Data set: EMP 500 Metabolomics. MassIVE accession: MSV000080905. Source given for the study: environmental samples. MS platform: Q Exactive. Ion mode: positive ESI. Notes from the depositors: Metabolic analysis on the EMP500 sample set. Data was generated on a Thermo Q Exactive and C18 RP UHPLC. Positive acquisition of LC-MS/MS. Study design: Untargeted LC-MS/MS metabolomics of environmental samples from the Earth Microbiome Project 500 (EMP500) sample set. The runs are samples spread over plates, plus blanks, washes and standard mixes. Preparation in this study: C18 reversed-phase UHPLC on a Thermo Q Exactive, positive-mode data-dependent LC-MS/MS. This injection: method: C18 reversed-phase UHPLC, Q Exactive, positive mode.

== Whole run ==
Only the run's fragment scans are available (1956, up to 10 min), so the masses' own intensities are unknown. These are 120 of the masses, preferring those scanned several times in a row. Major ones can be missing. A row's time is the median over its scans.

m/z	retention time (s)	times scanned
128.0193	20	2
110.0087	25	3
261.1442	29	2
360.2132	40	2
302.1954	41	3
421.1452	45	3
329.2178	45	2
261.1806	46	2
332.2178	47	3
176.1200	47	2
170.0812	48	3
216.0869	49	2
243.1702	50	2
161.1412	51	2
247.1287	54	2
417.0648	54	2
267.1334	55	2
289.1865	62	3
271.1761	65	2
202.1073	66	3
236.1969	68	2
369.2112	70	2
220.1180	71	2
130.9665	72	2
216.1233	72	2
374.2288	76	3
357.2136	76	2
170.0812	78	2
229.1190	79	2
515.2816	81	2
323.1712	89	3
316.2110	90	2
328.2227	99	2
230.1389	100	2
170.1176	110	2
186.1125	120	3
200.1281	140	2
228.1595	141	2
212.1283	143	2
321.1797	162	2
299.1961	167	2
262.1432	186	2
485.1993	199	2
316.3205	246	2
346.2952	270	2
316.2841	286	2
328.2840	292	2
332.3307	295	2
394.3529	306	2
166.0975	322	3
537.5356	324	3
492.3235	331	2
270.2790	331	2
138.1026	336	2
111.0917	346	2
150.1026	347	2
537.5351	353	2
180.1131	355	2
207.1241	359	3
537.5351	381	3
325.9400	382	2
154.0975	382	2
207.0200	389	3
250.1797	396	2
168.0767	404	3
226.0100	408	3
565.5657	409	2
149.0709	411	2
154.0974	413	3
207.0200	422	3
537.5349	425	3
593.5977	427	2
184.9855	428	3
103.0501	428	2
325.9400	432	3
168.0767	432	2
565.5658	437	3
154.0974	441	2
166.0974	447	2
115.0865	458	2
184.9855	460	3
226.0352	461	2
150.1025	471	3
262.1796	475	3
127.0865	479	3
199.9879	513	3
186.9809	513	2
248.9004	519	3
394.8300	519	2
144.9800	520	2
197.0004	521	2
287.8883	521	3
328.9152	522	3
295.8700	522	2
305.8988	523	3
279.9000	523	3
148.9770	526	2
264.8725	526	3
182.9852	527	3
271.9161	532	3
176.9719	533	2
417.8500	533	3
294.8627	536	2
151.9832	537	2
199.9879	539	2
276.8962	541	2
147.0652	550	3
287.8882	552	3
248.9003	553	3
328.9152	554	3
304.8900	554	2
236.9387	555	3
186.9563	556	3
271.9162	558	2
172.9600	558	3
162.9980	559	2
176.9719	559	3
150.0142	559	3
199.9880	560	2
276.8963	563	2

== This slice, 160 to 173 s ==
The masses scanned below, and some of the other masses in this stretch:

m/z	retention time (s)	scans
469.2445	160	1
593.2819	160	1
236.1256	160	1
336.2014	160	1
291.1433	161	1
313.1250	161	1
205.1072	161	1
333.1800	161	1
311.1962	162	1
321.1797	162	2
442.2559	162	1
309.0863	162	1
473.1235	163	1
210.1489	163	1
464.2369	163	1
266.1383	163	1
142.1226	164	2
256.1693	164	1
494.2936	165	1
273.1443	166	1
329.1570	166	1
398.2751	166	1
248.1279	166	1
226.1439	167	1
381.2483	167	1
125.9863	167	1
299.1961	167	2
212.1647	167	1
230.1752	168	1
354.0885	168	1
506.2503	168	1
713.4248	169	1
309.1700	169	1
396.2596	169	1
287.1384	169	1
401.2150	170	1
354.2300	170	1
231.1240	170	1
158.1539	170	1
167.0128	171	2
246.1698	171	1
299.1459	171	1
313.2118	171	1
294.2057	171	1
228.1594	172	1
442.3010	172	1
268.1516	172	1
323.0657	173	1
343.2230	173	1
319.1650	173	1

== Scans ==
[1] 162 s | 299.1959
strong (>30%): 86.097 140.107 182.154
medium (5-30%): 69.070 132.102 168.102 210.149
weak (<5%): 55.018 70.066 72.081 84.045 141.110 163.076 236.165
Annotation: C15H27N2O4+; most likely C15H26N2O4 as [M+H]+. No structure assigned. Likely class: Carboxylic acids and derivatives.
Fragment ions:
69.070 = C5H9+
86.097 = C5H12N+
132.102 = C6H14NO2+
140.107 = C8H14NO+
168.102 = C9H14NO2+
182.154 = C11H20NO+
210.149 = C12H20NO2+ (loss of C3H7NO2)

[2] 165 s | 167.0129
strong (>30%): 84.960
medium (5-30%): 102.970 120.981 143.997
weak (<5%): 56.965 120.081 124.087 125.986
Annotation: Reads as inorganic or metal-containing ion.

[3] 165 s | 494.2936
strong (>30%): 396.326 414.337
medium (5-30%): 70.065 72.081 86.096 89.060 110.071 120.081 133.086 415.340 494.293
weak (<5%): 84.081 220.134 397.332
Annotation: Tentative composition C27H44NO5S+.
Fragment ions:
70.065 = C4H8N+
72.081 = C4H10N+
86.096 = C5H12N+
120.081 = C8H10N+
396.326 = C27H42NO+ (loss of H2O4S)
414.337 = C27H44NO2+ (loss of SO3)
494.293 = C27H44NO5S+ (precursor)

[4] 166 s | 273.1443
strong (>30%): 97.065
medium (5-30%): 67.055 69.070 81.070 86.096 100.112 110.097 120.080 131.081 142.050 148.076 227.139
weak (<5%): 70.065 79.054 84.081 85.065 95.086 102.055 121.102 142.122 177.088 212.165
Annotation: C12H21N2O5+; most likely C12H20N2O5 as [M+H]+. No structure assigned.
Fragment ions:
67.055 = C5H7+
69.070 = C5H9+
81.070 = C6H9+
84.081 = C5H10N+
86.096 = C5H12N+
97.065 = C6H9O+
100.112 = C6H14N+
102.055 = C4H8NO2+
110.097 = C7H12N+
120.080 = C8H10N+
131.081 = C5H11N2O2+
142.050 = C6H8NO3+
148.076 = C9H10NO+
227.139 = C11H19N2O3+ (loss of CH2O2)

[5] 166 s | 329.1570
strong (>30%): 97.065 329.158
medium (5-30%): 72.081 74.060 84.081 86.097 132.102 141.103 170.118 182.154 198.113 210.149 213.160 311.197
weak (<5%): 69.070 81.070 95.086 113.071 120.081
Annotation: Low-mass fragments fit 141.103 C7H13N2O+, 132.102 C6H14NO2+, 97.065 C6H9O+, 86.097 C5H12N+, 84.081 C5H10N+, 74.060 C3H8NO+, 72.081 C4H10N+. Tentative formulas, best first: C12H21N6O5+, score 0.17. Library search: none.

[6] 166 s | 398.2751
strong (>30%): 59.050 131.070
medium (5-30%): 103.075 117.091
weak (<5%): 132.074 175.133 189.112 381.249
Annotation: C18H40NO8+; most likely C18H36O8 as [M+NH4]+. No structure assigned.
Ranked candidates for C18H36O8 [M+NH4]+:
CC(O)COC(C)COC(C)COC(C)COC(C)COC(C)C(=O)O (in silico) (20%)
CC(O)COC(C)COC(C)COC(C)C(=O)OC(C)COC(C)CO (3%)
none of these (77%)
Fragment ions:
59.050 = C3H7O+
103.075 = C5H11O2+
117.091 = C6H13O2+
131.070 = C6H11O3+

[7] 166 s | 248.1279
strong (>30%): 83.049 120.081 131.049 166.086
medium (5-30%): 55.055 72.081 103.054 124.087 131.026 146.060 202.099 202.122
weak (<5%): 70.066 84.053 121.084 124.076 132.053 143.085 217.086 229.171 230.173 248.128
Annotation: C14H18NO3+; most likely C14H17NO3 as [M+H]+. No structure assigned.
Ranked candidates for C14H17NO3 [M+H]+:
2-(pent-2-enoylamino)-3-phenylpropanoic acid, CCC=CC(=O)NC(Cc1ccccc1)C(=O)O (in silico) (9%)
2-(3-methylbut-2-enoylamino)-3-phenylpropanoic acid, CC(C)=CC(=O)NC(Cc1ccccc1)C(=O)O (5%)
none of these (86%)
Fragment ions:
55.055 = C4H7+
72.081 = C4H10N+
83.049 = C5H7O+
103.054 = C8H7+
120.081 = C8H10N+
131.049 = C9H7O+
146.060 = C9H8NO+
166.086 = C9H12NO2+ (loss of C5H6O)
202.122 = C13H16NO+ (loss of CH2O2)
248.128 = C14H18NO3+ (precursor)

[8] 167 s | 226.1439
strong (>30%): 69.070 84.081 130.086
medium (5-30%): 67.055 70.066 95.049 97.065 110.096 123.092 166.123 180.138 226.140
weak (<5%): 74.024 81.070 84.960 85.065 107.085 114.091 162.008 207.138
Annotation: C12H20NO3+; most likely C12H19NO3 as [M+H]+. No structure assigned.
Fragment ions:
67.055 = C5H7+
69.070 = C5H9+
70.066 = C4H8N+
84.081 = C5H10N+
85.065 = C5H9O+
95.049 = C6H7O+
97.065 = C6H9O+
107.085 = C8H11+
110.096 = C7H12N+
130.086 = C6H12NO2+ (loss of C6H8O)
166.123 = C10H16NO+ (loss of C2H4O2)
180.138 = C11H18NO+ (loss of CH2O2)

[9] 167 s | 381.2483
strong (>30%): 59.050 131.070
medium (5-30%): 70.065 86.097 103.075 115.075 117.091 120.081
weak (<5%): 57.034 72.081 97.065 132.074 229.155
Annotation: Elutes with scan 6, and the two masses fit one molecule, C18H36O8, as [M+NH4]+ there and [M+H]+ here. The ion is then C18H37O8+.
Ranked candidates for C18H36O8 [M+H]+:
CC(O)COC(C)COC(C)COC(C)COC(C)COC(C)C(=O)O (in silico) (18%)
CC(O)COC(C)COC(C)COC(C)C(=O)OC(C)COC(C)CO (5%)
CC(O)COC(C)COC(C)COC(C)COC(C)COCCC(=O)O (3%)
none of these (74%)
Fragment ions:
59.050 = C3H7O+
97.065 = C6H9O+
103.075 = C5H11O2+
115.075 = C6H11O2+
117.091 = C6H13O2+
131.070 = C6H11O3+

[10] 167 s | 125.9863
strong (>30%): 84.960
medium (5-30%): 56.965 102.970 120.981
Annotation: Reads as calcium adduct ion (CaC3H4NO2+).

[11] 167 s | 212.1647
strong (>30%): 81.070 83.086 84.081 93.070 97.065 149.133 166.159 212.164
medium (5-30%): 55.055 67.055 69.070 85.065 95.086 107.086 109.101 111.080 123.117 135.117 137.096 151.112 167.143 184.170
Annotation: Composition C12H22NO2+; not identified further.
Fragment ions:
55.055 = C4H7+
67.055 = C5H7+
69.070 = C5H9+
81.070 = C6H9+
83.086 = C6H11+
84.081 = C5H10N+
85.065 = C5H9O+
93.070 = C7H9+
95.086 = C7H11+
97.065 = C6H9O+
107.086 = C8H11+
109.101 = C8H13+
111.080 = C7H11O+
123.117 = C9H15+ (loss of C3H7NO2)
135.117 = C10H15+ (loss of C2H7NO2)
137.096 = C9H13O+ (loss of C3H9NO)
149.133 = C11H17+ (loss of CH5NO2)
151.112 = C10H15O+ (loss of C2H7NO)
166.159 = C11H20N+ (loss of CH2O2)
167.143 = C11H19O+ (loss of CH3NO)
184.170 = C11H22NO+ (loss of CO)
212.164 = C12H22NO2+ (precursor)

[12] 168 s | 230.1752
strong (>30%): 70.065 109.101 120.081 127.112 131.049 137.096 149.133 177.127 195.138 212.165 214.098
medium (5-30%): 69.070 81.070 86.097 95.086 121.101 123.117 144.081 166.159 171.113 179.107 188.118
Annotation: Composition C12H24NO3+; not identified further.
Fragment ions:
69.070 = C5H9+
70.065 = C4H8N+
81.070 = C6H9+
86.097 = C5H12N+
95.086 = C7H11+
109.101 = C8H13+
120.081 = C8H10N+
121.101 = C9H13+
123.117 = C9H15+
127.112 = C8H15O+
137.096 = C9H13O+
149.133 = C11H17+
166.159 = C11H20N+ (loss of CH2O2 + H2O)
177.127 = C12H17O+ (loss of 2 H2O + NH3)
195.138 = C12H19O2+ (loss of H2O + NH3)
212.165 = C12H22NO2+ (loss of H2O)

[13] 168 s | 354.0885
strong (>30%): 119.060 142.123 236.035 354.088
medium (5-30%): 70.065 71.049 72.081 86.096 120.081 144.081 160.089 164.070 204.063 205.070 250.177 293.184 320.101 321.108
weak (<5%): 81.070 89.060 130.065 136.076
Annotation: Composition C16H15F3N3OS+; not identified further.
Fragment ions:
70.065 = C4H8N+
71.049 = C4H7O+
72.081 = C4H10N+
86.096 = C5H12N+
119.060 = C7H7N2+
144.081 = C10H10N+
160.089 = C6H11FN3O+
320.101 = C16H13F3N3O+ (loss of H2S)
321.108 = C16H14F3N3O+•
354.088 = C16H15F3N3OS+ (precursor)

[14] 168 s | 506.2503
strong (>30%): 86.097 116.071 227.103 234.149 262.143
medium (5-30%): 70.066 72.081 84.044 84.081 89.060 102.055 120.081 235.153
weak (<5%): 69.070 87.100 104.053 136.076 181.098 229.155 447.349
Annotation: Low-mass fragments fit 120.081 C8H10N+, 116.071 C5H10NO2+, 102.055 C4H8NO2+, 89.060 C4H9O2+, 86.097 C5H12N+, 84.081 C5H10N+, 84.044 C4H6NO+, 72.081 C4H10N+, 70.066 C4H8N+. Tentative formulas, best first: C25H36N3O8+, score 0.10. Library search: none.

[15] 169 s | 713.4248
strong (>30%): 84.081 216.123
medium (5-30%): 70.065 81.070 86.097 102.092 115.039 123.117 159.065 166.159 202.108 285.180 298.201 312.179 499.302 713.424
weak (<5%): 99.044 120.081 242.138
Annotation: Tentative composition C36H61N2O12+.
Fragment ions:
70.065 = C4H8N+
81.070 = C6H9+
84.081 = C5H10N+
86.097 = C5H12N+
102.092 = C5H12NO+
115.039 = C5H7O3+
120.081 = C8H10N+
123.117 = C9H15+
159.065 = C7H11O4+
166.159 = C11H20N+
202.108 = C9H16NO4+
216.123 = C10H18NO4+
242.138 = C12H20NO4+
285.180 = C14H25N2O4+
298.201 = C16H28NO4+
312.179 = C16H26NO5+
499.302 = C25H43N2O8+
713.424 = C36H61N2O12+ (precursor)

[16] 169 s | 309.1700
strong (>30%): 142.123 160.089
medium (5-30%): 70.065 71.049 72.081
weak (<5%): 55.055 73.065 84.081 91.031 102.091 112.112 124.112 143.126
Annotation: Low-mass fragments fit 142.123 C8H16NO+, 72.081 C4H10N+, 71.049 C4H7O+, 70.065 C4H8N+. Formula: undetermined. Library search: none.

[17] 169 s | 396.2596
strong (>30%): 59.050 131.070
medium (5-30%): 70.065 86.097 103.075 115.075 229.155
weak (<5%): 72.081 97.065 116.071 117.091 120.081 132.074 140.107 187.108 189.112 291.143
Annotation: Composition C18H38NO8+; not identified further.
Fragment ions:
59.050 = C3H7O+
97.065 = C6H9O+
103.075 = C5H11O2+
115.075 = C6H11O2+
131.070 = C6H11O3+

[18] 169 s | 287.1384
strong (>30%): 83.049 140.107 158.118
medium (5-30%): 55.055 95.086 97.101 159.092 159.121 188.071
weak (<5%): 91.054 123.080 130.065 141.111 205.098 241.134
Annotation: Composition C16H19N2O3+; not identified further.
Fragment ions:
55.055 = C4H7+
83.049 = C5H7O+
95.086 = C7H11+
97.101 = C7H13+
140.107 = C8H14NO+
159.092 = C10H11N2+
188.071 = C11H10NO2+ (loss of C5H9NO)
205.098 = C11H13N2O2+ (loss of C5H6O)

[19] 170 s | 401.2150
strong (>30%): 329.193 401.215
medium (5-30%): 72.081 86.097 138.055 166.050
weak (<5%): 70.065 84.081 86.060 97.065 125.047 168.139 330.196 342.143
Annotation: Low-mass fragments fit 86.097 C5H12N+, 72.081 C4H10N+. Formula: undetermined. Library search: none.

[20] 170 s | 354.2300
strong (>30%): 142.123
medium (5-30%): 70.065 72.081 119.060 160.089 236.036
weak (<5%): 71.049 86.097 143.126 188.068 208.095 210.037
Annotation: Low-mass fragments fit 142.123 C8H16NO+, 119.060 C7H7N2+, 72.081 C4H10N+, 70.065 C4H8N+. Formula: undetermined. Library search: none.

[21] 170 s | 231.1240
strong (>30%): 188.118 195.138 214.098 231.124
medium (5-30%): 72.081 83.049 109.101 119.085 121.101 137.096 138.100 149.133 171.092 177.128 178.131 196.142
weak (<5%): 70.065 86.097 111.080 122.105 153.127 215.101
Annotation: Neutral losses: NH3 to 214.098, HNCO to 188.118. Low-mass fragments fit 171.092 C11H11N2+, 121.101 C9H13+, 109.101 C8H13+, 83.049 C5H7O+, 72.081 C4H10N+. Formula: undetermined. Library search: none.

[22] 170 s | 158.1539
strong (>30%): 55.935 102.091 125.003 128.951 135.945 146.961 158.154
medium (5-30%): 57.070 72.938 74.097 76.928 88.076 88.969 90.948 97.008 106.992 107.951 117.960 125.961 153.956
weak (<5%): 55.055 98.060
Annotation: Composition C9H20NO+; not identified further. This scan alone may not settle the call. Some main peaks are unassigned, so the spectrum may be mixed.

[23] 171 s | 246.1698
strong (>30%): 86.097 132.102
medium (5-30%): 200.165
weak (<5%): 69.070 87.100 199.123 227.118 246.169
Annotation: Composition C12H24NO4+; not identified further.
Fragment ions:
86.097 = C5H12N+
132.102 = C6H14NO2+
200.165 = C11H22NO2+ (loss of CH2O2)
246.169 = C12H24NO4+ (precursor)

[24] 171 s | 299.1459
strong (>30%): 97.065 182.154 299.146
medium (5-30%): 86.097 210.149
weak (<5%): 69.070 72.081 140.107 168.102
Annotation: Low-mass fragments fit 97.065 C6H9O+, 86.097 C5H12N+. Formula: undetermined. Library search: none.

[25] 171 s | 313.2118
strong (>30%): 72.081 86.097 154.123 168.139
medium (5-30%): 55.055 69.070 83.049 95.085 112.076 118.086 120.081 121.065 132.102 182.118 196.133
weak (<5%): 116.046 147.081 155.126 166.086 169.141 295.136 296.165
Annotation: C16H29N2O4+; most likely C16H28N2O4 as [M+H]+. No structure assigned.
Fragment ions:
55.055 = C4H7+
69.070 = C5H9+
72.081 = C4H10N+
83.049 = C5H7O+
86.097 = C5H12N+
95.085 = C7H11+
112.076 = C6H10NO+
118.086 = C5H12NO2+
120.081 = C8H10N+
121.065 = C8H9O+
132.102 = C6H14NO2+
147.081 = C10H11O+
154.123 = C9H16NO+
166.086 = C9H12NO2+
168.139 = C10H18NO+
182.118 = C10H16NO2+
196.133 = C11H18NO2+

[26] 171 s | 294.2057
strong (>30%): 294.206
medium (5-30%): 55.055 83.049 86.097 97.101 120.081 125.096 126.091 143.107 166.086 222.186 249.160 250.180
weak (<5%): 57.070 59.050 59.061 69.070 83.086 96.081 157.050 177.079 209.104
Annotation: Tentative composition C17H28NO3+.
Fragment ions:
55.055 = C4H7+
57.070 = C4H9+
59.050 = C3H7O+
69.070 = C5H9+
83.049 = C5H7O+
83.086 = C6H11+
86.097 = C5H12N+
96.081 = C6H10N+
97.101 = C7H13+
120.081 = C8H10N+
125.096 = C8H13O+
126.091 = C7H12NO+
143.107 = C8H15O2+
166.086 = C9H12NO2+
177.079 = C10H11NO2+•
209.104 = C11H15NO3+•
222.186 = C14H24NO+ (loss of C3H4O2)
250.180 = C15H24NO2+ (loss of C2H4O)
294.206 = C17H28NO3+ (precursor)

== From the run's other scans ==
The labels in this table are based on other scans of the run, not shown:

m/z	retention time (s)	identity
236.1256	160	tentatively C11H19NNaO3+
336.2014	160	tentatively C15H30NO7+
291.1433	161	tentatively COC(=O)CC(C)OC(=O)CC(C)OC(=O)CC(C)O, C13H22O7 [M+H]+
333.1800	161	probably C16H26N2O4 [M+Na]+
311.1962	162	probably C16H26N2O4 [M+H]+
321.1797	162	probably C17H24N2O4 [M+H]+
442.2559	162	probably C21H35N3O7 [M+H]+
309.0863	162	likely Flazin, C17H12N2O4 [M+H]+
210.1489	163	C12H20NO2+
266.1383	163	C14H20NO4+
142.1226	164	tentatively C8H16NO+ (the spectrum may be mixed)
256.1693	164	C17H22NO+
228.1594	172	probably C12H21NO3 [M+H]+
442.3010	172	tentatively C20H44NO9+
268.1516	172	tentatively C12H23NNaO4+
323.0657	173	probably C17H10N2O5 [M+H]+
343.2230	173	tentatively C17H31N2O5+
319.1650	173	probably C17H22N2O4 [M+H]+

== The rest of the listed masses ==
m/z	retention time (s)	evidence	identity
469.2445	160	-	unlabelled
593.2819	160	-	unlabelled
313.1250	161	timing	probably [M+Na]+ of the molecule that gives 291.1433 (tentatively COC(=O)CC(C)OC(=O)CC(C)OC(=O)CC(C)O)
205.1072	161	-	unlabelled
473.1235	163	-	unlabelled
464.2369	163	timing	probably [M+Na]+ of the molecule that gives 442.2559 (C21H35N3O7)
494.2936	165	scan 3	tentatively C27H44NO5S+
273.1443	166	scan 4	probably C12H20N2O5 [M+H]+
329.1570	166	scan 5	unlabelled
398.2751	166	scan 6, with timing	probably [M+NH4]+ of the molecule that gives 381.2483 (C18H36O8)
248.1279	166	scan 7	probably C14H17NO3 [M+H]+
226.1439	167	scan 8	probably C12H19NO3 [M+H]+
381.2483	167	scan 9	probably C18H36O8 [M+H]+
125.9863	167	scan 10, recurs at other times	probably a calcium adduct ion (perhaps background, or a peak's tail)
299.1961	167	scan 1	probably C15H26N2O4 [M+H]+
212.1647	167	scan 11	C12H22NO2+
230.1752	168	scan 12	C12H24NO3+
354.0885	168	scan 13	C16H15F3N3OS+
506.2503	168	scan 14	unlabelled
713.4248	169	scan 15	tentatively C36H61N2O12+
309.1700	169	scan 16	unlabelled
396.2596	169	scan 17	C18H38NO8+
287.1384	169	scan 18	C16H19N2O3+
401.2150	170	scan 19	unlabelled
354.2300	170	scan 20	unlabelled
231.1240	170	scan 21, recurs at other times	unlabelled (perhaps background, or a peak's tail)
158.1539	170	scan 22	probably C9H20NO+ (the spectrum may be mixed)
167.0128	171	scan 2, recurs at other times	probably an inorganic or metal-containing ion (perhaps background, or a peak's tail)
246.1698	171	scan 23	C12H24NO4+
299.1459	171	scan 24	unlabelled
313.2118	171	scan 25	probably C16H28N2O4 [M+H]+
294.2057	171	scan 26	tentatively C17H28NO3+

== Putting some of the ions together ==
- At 161 s, 2 masses probably come from one molecule, tentatively COC(=O)CC(C)OC(=O)CC(C)OC(=O)CC(C)O (C13H22O7): 291.1433 [M+H]+ and 313.1250 [M+Na]+.
- At 162 s, 2 masses probably come from one molecule, C21H35N3O7: 442.2559 [M+H]+ and 464.2369 [M+Na]+.
- At 167 s, 2 masses probably come from one molecule, C18H36O8: 381.2483 [M+H]+ and 398.2751 [M+NH4]+.